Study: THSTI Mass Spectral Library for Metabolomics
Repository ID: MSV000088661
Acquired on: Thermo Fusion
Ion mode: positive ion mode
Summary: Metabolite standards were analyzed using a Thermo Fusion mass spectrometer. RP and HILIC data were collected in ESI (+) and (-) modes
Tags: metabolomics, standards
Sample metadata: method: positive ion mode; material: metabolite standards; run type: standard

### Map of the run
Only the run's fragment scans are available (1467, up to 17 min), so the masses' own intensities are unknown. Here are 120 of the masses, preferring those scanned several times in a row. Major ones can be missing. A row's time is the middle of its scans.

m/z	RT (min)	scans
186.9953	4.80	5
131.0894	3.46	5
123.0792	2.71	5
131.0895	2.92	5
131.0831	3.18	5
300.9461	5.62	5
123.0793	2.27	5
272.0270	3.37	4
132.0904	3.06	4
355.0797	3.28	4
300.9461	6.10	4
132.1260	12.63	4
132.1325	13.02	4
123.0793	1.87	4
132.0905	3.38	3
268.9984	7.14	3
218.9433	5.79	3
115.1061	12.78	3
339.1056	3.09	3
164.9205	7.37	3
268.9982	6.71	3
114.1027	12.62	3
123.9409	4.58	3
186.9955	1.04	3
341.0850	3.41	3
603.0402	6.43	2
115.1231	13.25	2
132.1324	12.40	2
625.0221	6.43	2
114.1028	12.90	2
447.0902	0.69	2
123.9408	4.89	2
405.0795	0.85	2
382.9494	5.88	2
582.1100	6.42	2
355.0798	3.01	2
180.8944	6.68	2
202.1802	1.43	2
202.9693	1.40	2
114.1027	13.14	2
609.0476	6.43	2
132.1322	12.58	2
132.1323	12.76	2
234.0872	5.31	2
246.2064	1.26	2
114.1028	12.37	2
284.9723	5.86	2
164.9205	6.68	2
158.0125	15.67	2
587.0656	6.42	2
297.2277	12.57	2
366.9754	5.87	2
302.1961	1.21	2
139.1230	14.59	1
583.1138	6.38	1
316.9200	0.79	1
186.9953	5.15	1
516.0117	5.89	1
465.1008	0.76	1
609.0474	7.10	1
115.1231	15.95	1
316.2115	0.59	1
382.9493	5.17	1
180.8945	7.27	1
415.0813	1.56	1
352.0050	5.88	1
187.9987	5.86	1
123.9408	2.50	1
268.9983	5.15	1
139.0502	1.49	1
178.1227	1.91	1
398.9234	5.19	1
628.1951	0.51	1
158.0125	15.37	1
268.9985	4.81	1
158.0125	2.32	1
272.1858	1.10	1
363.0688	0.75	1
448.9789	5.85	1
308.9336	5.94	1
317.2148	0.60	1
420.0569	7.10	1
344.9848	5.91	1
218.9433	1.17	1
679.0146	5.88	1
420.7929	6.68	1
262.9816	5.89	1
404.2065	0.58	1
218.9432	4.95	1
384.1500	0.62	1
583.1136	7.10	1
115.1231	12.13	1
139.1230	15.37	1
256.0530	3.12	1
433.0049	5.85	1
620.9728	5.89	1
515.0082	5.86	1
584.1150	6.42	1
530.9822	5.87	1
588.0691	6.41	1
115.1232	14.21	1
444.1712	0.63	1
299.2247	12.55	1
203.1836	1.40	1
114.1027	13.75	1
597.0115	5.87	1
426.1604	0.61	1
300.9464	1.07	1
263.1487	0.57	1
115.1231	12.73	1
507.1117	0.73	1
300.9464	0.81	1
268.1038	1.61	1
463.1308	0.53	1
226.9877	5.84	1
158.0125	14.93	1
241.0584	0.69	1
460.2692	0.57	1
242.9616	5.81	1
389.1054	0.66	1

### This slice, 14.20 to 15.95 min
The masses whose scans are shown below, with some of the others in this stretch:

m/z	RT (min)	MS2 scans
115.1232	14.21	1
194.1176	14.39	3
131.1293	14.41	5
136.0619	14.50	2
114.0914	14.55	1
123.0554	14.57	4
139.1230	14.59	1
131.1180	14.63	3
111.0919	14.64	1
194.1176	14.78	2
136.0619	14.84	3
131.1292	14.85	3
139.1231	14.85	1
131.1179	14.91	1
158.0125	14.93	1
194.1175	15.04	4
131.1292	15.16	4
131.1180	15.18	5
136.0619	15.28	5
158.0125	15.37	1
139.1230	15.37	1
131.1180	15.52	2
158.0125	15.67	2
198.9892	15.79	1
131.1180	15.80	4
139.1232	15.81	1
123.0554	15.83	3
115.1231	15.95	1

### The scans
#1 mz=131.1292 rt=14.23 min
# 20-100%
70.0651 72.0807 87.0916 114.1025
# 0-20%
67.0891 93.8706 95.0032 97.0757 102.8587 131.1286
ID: Likely formula C5H14N4 ([M+H]+, ion C5H15N4+). Likely class: Organonitrogen compounds.
Possible structures for C5H14N4 [M+H]+ (probability):
- Agmatine, N=C(N)NCCCCN, p=0.22
- not listed, p=0.78
Fragment ions:
- m/z 70.0651 C4H8N+ loss of CH7N3
- m/z 72.0807 C4H10N+ loss of CH5N3
- m/z 87.0916 C4H11N2+ loss of CH4N2
- m/z 114.1025 C5H12N3+ loss of NH3
- m/z 131.1286 C5H15N4+ (precursor)

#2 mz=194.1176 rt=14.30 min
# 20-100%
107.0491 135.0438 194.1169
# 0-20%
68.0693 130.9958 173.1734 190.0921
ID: Composition C11H16NO2+; not identified further.
Possible structures (probability):
- (4-carboxyphenyl)methyl-trimethylazanium, C[N+](C)(C)Cc1ccc(C(=O)O)cc1 as [M]+, p=0.14
- 2-phenyl-2-(trimethylazaniumyl)acetate, C[N+](C)(C)C(C(=O)[O-])c1ccccc1 as [M+H]+, p=0.03
- C[N+](C)(C)CC(=O)c1ccc(O)cc1 as [M]+ (in silico), p=0.03
- not listed, p=0.80
Fragment ions:
- m/z 107.0491 C7H7O+ loss of C4H9NO
- m/z 135.0438 C8H7O2+ loss of C3H9N
- m/z 194.1169 C11H16NO2+ (precursor)

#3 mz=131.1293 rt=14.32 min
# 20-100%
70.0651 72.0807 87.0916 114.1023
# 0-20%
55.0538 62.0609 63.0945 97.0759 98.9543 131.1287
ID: Likely formula C5H14N4 ([M+H]+, ion C5H15N4+). Likely class: Organonitrogen compounds.
Possible structures for C5H14N4 [M+H]+ (probability):
- Agmatine, N=C(N)NCCCCN, p=0.21
- not listed, p=0.79
Fragment ions:
- m/z 70.0651 C4H8N+ loss of CH7N3
- m/z 72.0807 C4H10N+ loss of CH5N3
- m/z 87.0916 C4H11N2+ loss of CH4N2
- m/z 114.1023 C5H12N3+ loss of NH3
- m/z 131.1287 C5H15N4+ (precursor)

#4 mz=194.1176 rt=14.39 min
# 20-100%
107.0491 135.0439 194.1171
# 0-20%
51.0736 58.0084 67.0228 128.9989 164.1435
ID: Composition C11H16NO2+; not identified further.
Fragment ions:
- m/z 107.0491 C7H7O+ loss of C4H9NO
- m/z 135.0439 C8H7O2+ loss of C3H9N
- m/z 194.1171 C11H16NO2+ (precursor)

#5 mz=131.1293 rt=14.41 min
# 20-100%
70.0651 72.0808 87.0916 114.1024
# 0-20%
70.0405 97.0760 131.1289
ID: Likely formula C5H14N4 ([M+H]+, ion C5H15N4+). Likely class: Organonitrogen compounds.
Possible structures for C5H14N4 [M+H]+ (probability):
- Agmatine, N=C(N)NCCCCN, p=0.24
- N=C(N)C(N)CCCN (in silico), p=0.03
- not listed, p=0.73
Fragment ions:
- m/z 70.0651 C4H8N+ loss of CH7N3
- m/z 72.0808 C4H10N+ loss of CH5N3
- m/z 87.0916 C4H11N2+ loss of CH4N2
- m/z 114.1024 C5H12N3+ loss of NH3
- m/z 131.1289 C5H15N4+ (precursor)

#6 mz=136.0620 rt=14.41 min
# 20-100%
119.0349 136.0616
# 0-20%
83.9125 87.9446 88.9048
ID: Composition C5H6N5+; not identified further.
Fragment ions:
- m/z 119.0349 C5H3N4+ loss of NH3
- m/z 136.0616 C5H6N5+ (precursor)

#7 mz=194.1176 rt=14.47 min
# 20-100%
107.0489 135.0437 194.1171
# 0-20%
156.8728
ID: Composition C11H16NO2+; not identified further.
Fragment ions:
- m/z 107.0489 C7H7O+ loss of C4H9NO
- m/z 135.0437 C8H7O2+ loss of C3H9N
- m/z 194.1171 C11H16NO2+ (precursor)

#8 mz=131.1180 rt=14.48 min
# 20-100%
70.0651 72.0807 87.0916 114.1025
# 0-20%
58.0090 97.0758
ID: Likely formula C6H14N2O ([M+H]+, ion C6H15N2O+).
Fragment ions:
- m/z 70.0651 C4H8N+ loss of C2H7NO
- m/z 72.0807 C4H10N+ loss of C2H5NO
- m/z 87.0916 C4H11N2+ loss of C2H4O
- m/z 97.0758 C5H9N2+

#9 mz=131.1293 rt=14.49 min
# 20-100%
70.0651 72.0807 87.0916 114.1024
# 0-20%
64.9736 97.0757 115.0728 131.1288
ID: Likely formula C5H14N4 ([M+H]+, ion C5H15N4+). Likely class: Organonitrogen compounds.
Possible structures for C5H14N4 [M+H]+ (probability):
- Agmatine, N=C(N)NCCCCN, p=0.24
- N=C(N)C(N)CCCN (in silico), p=0.03
- not listed, p=0.73
Fragment ions:
- m/z 70.0651 C4H8N+ loss of CH7N3
- m/z 72.0807 C4H10N+ loss of CH5N3
- m/z 87.0916 C4H11N2+ loss of CH4N2
- m/z 114.1024 C5H12N3+ loss of NH3
- m/z 131.1288 C5H15N4+ (precursor)

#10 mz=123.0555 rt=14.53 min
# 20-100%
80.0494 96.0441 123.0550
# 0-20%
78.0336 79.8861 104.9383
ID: Likely formula C6H6N2O ([M+H]+, ion C6H7N2O+).
Fragment ions:
- m/z 78.0336 C5H4N+ loss of CH3NO
- m/z 80.0494 C5H6N+ loss of HNCO
- m/z 96.0441 C5H6NO+ loss of HCN
- m/z 123.0550 C6H7N2O+ (precursor)

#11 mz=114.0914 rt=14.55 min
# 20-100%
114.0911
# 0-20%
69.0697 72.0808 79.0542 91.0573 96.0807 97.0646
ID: Composition C6H12NO+; not identified further.
Fragment ions:
- m/z 69.0697 C5H9+ loss of CH3NO
- m/z 72.0808 C4H10N+ loss of C2H2O
- m/z 79.0542 C6H7+ loss of H2O + NH3
- m/z 96.0807 C6H10N+ loss of H2O
- m/z 97.0646 C6H9O+ loss of NH3
- m/z 114.0911 C6H12NO+ (precursor)

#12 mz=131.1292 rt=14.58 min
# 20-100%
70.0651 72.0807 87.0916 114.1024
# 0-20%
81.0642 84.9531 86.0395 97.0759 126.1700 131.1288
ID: Likely formula C5H14N4 ([M+H]+, ion C5H15N4+). Likely class: Organonitrogen compounds.
Possible structures for C5H14N4 [M+H]+ (probability):
- Agmatine, N=C(N)NCCCCN, p=0.21
- not listed, p=0.79
Fragment ions:
- m/z 70.0651 C4H8N+ loss of CH7N3
- m/z 72.0807 C4H10N+ loss of CH5N3
- m/z 87.0916 C4H11N2+ loss of CH4N2
- m/z 114.1024 C5H12N3+ loss of NH3
- m/z 131.1288 C5H15N4+ (precursor)

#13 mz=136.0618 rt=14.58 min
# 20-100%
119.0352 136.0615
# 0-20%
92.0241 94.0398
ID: Composition C5H6N5+; not identified further.
Fragment ions:
- m/z 92.0241 C4H2N3+ loss of CH4N2
- m/z 94.0398 C4H4N3+ loss of CH2N2
- m/z 119.0352 C5H3N4+ loss of NH3
- m/z 136.0615 C5H6N5+ (precursor)

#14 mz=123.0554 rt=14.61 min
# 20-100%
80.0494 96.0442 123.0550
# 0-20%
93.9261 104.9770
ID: Likely formula C6H6N2O ([M+H]+, ion C6H7N2O+).
Fragment ions:
- m/z 80.0494 C5H6N+ loss of HNCO
- m/z 96.0442 C5H6NO+ loss of HCN
- m/z 123.0550 C6H7N2O+ (precursor)

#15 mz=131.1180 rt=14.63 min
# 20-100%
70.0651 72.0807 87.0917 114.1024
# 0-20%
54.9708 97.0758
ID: Likely formula C6H14N2O ([M+H]+, ion C6H15N2O+).
Fragment ions:
- m/z 70.0651 C4H8N+ loss of C2H7NO
- m/z 72.0807 C4H10N+ loss of C2H5NO
- m/z 87.0917 C4H11N2+ loss of C2H4O
- m/z 97.0758 C5H9N2+

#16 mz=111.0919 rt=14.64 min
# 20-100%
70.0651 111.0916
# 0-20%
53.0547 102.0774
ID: Composition C6H11N2+; not identified further.
Fragment ions:
- m/z 70.0651 C4H8N+ loss of C2H3N
- m/z 111.0916 C6H11N2+ (precursor)

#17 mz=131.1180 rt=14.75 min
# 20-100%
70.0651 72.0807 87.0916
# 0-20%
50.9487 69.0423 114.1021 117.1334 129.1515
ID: Likely formula C6H14N2O ([M+H]+, ion C6H15N2O+).
Fragment ions:
- m/z 70.0651 C4H8N+ loss of C2H7NO
- m/z 72.0807 C4H10N+ loss of C2H5NO
- m/z 87.0916 C4H11N2+ loss of C2H4O

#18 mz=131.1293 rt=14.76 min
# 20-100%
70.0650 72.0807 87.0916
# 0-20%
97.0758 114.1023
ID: Likely formula C5H14N4 ([M+H]+, ion C5H15N4+). Likely class: Organonitrogen compounds.
Possible structures for C5H14N4 [M+H]+ (probability):
- Agmatine, N=C(N)NCCCCN, p=0.24
- N=C(N)C(N)CCCN (in silico), p=0.03
- not listed, p=0.73
Fragment ions:
- m/z 70.0650 C4H8N+ loss of CH7N3
- m/z 72.0807 C4H10N+ loss of CH5N3
- m/z 87.0916 C4H11N2+ loss of CH4N2
- m/z 114.1023 C5H12N3+ loss of NH3

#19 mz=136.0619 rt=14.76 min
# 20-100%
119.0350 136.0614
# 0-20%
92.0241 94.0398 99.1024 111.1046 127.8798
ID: Composition C5H6N5+; not identified further. Likely class: Imidazopyrimidines.
Fragment ions:
- m/z 92.0241 C4H2N3+ loss of CH4N2
- m/z 94.0398 C4H4N3+ loss of CH2N2
- m/z 119.0350 C5H3N4+ loss of NH3
- m/z 136.0614 C5H6N5+ (precursor)

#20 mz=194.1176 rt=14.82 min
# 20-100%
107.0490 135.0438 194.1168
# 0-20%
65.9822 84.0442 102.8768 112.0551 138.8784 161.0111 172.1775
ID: Composition C11H16NO2+; not identified further.
Fragment ions:
- m/z 84.0442 C4H6NO+
- m/z 107.0490 C7H7O+ loss of C4H9NO
- m/z 135.0438 C8H7O2+ loss of C3H9N
- m/z 194.1168 C11H16NO2+ (precursor)

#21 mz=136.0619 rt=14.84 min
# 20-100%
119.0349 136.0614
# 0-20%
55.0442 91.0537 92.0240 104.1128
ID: Composition C5H6N5+; not identified further. Likely class: Imidazopyrimidines.
Fragment ions:
- m/z 92.0240 C4H2N3+ loss of CH4N2
- m/z 119.0349 C5H3N4+ loss of NH3
- m/z 136.0614 C5H6N5+ (precursor)

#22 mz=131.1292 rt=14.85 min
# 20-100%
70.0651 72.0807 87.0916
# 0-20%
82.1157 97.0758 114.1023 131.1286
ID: Likely formula C5H14N4 ([M+H]+, ion C5H15N4+). Likely class: Organonitrogen compounds.
Possible structures for C5H14N4 [M+H]+ (probability):
- Agmatine, N=C(N)NCCCCN, p=0.24
- N=C(N)C(N)CCCN (in silico), p=0.03
- not listed, p=0.73
Fragment ions:
- m/z 70.0651 C4H8N+ loss of CH7N3
- m/z 72.0807 C4H10N+ loss of CH5N3
- m/z 87.0916 C4H11N2+ loss of CH4N2
- m/z 114.1023 C5H12N3+ loss of NH3
- m/z 131.1286 C5H15N4+ (precursor)

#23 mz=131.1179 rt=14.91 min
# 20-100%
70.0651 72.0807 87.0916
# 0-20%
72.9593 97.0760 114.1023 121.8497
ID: Likely formula C6H14N2O ([M+H]+, ion C6H15N2O+).
Fragment ions:
- m/z 70.0651 C4H8N+ loss of C2H7NO
- m/z 72.0807 C4H10N+ loss of C2H5NO
- m/z 87.0916 C4H11N2+ loss of C2H4O
- m/z 97.0760 C5H9N2+

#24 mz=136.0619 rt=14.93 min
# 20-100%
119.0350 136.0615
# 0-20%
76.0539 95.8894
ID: Composition C5H6N5+; not identified further.
Fragment ions:
- m/z 119.0350 C5H3N4+ loss of NH3
- m/z 136.0615 C5H6N5+ (precursor)

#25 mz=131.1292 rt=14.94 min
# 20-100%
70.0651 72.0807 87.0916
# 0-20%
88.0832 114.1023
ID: Likely formula C5H14N4 ([M+H]+, ion C5H15N4+). Likely class: Organonitrogen compounds.
Possible structures for C5H14N4 [M+H]+ (probability):
- Agmatine, N=C(N)NCCCCN, p=0.24
- N=C(N)C(N)CCCN (in silico), p=0.03
- not listed, p=0.73
Fragment ions:
- m/z 70.0651 C4H8N+ loss of CH7N3
- m/z 72.0807 C4H10N+ loss of CH5N3
- m/z 87.0916 C4H11N2+ loss of CH4N2
- m/z 114.1023 C5H12N3+ loss of NH3

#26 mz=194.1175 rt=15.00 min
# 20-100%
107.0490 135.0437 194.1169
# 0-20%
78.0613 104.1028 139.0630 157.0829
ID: Composition C11H16NO2+; not identified further.
Fragment ions:
- m/z 107.0490 C7H7O+ loss of C4H9NO
- m/z 135.0437 C8H7O2+ loss of C3H9N
- m/z 194.1169 C11H16NO2+ (precursor)

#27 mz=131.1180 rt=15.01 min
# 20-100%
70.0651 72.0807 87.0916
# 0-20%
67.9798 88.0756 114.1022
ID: Likely formula C6H14N2O ([M+H]+, ion C6H15N2O+).
Fragment ions:
- m/z 70.0651 C4H8N+ loss of C2H7NO
- m/z 72.0807 C4H10N+ loss of C2H5NO
- m/z 87.0916 C4H11N2+ loss of C2H4O
- m/z 88.0756 C4H10NO+ loss of C2H5N

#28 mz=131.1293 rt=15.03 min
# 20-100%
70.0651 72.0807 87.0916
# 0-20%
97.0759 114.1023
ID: Likely formula C5H14N4 ([M+H]+, ion C5H15N4+). Likely class: Organonitrogen compounds.
Possible structures for C5H14N4 [M+H]+ (probability):
- Agmatine, N=C(N)NCCCCN, p=0.24
- N=C(N)C(N)CCCN (in silico), p=0.03
- not listed, p=0.73
Fragment ions:
- m/z 70.0651 C4H8N+ loss of CH7N3
- m/z 72.0807 C4H10N+ loss of CH5N3
- m/z 87.0916 C4H11N2+ loss of CH4N2
- m/z 114.1023 C5H12N3+ loss of NH3

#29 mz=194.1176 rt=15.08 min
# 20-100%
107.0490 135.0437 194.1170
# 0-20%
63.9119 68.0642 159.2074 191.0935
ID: Composition C11H16NO2+; not identified further.
Fragment ions:
- m/z 107.0490 C7H7O+ loss of C4H9NO
- m/z 135.0437 C8H7O2+ loss of C3H9N
- m/z 194.1170 C11H16NO2+ (precursor)

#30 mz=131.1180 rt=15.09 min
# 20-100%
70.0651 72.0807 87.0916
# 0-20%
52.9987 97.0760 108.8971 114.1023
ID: Likely formula C6H14N2O ([M+H]+, ion C6H15N2O+).
Fragment ions:
- m/z 70.0651 C4H8N+ loss of C2H7NO
- m/z 72.0807 C4H10N+ loss of C2H5NO
- m/z 87.0916 C4H11N2+ loss of C2H4O
- m/z 97.0760 C5H9N2+

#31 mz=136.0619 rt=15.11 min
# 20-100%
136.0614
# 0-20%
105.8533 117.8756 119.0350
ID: Composition C5H6N5+; not identified further.
Fragment ions:
- m/z 119.0350 C5H3N4+ loss of NH3
- m/z 136.0614 C5H6N5+ (precursor)

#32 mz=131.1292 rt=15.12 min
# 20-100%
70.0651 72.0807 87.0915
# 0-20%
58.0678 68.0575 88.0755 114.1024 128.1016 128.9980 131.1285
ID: Likely formula C5H14N4 ([M+H]+, ion C5H15N4+). Likely class: Organonitrogen compounds.
Possible structures for C5H14N4 [M+H]+ (probability):
- Agmatine, N=C(N)NCCCCN, p=0.24
- N=C(N)C(N)CCCN (in silico), p=0.03
- not listed, p=0.73
Fragment ions:
- m/z 70.0651 C4H8N+ loss of CH7N3
- m/z 72.0807 C4H10N+ loss of CH5N3
- m/z 87.0915 C4H11N2+ loss of CH4N2
- m/z 114.1024 C5H12N3+ loss of NH3
- m/z 131.1285 C5H15N4+ (precursor)

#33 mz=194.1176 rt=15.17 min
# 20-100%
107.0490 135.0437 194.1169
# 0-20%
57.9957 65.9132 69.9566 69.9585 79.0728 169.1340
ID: Composition C11H16NO2+; not identified further.
Fragment ions:
- m/z 107.0490 C7H7O+ loss of C4H9NO
- m/z 135.0437 C8H7O2+ loss of C3H9N
- m/z 194.1169 C11H16NO2+ (precursor)

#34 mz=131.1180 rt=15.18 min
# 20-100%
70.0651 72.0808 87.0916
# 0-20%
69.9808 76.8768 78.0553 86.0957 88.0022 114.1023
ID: Likely formula C6H14N2O ([M+H]+, ion C6H15N2O+).
Fragment ions:
- m/z 70.0651 C4H8N+ loss of C2H7NO
- m/z 72.0808 C4H10N+ loss of C2H5NO
- m/z 86.0957 C5H12N+ loss of CH3NO
- m/z 87.0916 C4H11N2+ loss of C2H4O

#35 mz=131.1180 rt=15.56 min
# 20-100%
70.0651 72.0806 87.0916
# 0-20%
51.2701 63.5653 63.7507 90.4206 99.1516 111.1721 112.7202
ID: Likely formula C6H14N2O ([M+H]+, ion C6H15N2O+).
Fragment ions:
- m/z 70.0651 C4H8N+ loss of C2H7NO
- m/z 72.0806 C4H10N+ loss of C2H5NO
- m/z 87.0916 C4H11N2+ loss of C2H4O

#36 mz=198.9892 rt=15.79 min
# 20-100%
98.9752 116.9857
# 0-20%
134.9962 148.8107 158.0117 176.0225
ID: Probably not a sample metabolite as such: calcium adduct ion, CaC4H8O5Na+.

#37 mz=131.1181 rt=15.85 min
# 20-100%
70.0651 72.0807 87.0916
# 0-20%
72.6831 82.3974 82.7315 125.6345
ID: Likely formula C6H14N2O ([M+H]+, ion C6H15N2O+).
Fragment ions:
- m/z 70.0651 C4H8N+ loss of C2H7NO
- m/z 72.0807 C4H10N+ loss of C2H5NO
- m/z 87.0916 C4H11N2+ loss of C2H4O

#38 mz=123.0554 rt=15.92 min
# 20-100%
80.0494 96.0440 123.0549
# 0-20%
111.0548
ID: Likely formula C6H6N2O ([M+H]+, ion C6H7N2O+).
Possible structures for C6H6N2O [M+H]+ (probability):
- Nicotinamide, NC(=O)c1cccnc1, p=0.49
- Isonicotinamide, NC(=O)c1ccncc1, p=0.23
- not listed, p=0.28
Fragment ions:
- m/z 80.0494 C5H6N+ loss of HNCO
- m/z 96.0440 C5H6NO+ loss of HCN
- m/z 123.0549 C6H7N2O+ (precursor)

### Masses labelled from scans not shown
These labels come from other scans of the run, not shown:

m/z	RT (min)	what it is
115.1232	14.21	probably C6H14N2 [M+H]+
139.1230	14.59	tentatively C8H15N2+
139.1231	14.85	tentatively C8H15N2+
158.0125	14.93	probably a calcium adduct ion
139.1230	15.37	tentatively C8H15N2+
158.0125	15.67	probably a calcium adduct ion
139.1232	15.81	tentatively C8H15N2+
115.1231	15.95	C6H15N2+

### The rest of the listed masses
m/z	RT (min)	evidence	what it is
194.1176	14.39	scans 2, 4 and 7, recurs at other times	C11H16NO2+ (perhaps background, or a peak's tail)
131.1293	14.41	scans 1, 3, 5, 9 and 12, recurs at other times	probably C5H14N4 [M+H]+ (perhaps background, or a peak's tail)
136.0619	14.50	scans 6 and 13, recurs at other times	C5H6N5+ (perhaps background, or a peak's tail)
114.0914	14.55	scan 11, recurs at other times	C6H12NO+ (perhaps background, or a peak's tail)
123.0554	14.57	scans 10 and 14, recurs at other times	probably C6H6N2O [M+H]+ (perhaps background, or a peak's tail)
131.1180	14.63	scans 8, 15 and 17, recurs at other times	probably C6H14N2O [M+H]+ (perhaps background, or a peak's tail)
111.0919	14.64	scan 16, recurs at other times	C6H11N2+ (perhaps background, or a peak's tail)
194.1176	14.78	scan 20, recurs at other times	C11H16NO2+ (perhaps background, or a peak's tail)
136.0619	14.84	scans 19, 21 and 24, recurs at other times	C5H6N5+ (perhaps background, or a peak's tail)
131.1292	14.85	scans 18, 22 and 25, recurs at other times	probably C5H14N4 [M+H]+ (perhaps background, or a peak's tail)
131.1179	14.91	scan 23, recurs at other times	probably C6H14N2O [M+H]+ (perhaps background, or a peak's tail)
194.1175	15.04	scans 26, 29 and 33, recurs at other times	C11H16NO2+ (perhaps background, or a peak's tail)
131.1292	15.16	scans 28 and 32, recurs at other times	probably C5H14N4 [M+H]+ (perhaps background, or a peak's tail)
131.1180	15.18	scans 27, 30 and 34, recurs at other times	probably C6H14N2O [M+H]+ (perhaps background, or a peak's tail)
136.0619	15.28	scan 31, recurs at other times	C5H6N5+ (perhaps background, or a peak's tail)
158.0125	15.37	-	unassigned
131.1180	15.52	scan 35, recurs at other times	probably C6H14N2O [M+H]+ (perhaps background, or a peak's tail)
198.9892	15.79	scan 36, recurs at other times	probably a calcium adduct ion (perhaps background, or a peak's tail)
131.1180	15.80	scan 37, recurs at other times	probably C6H14N2O [M+H]+ (perhaps background, or a peak's tail)
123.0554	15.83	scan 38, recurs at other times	probably C6H6N2O [M+H]+ (perhaps background, or a peak's tail)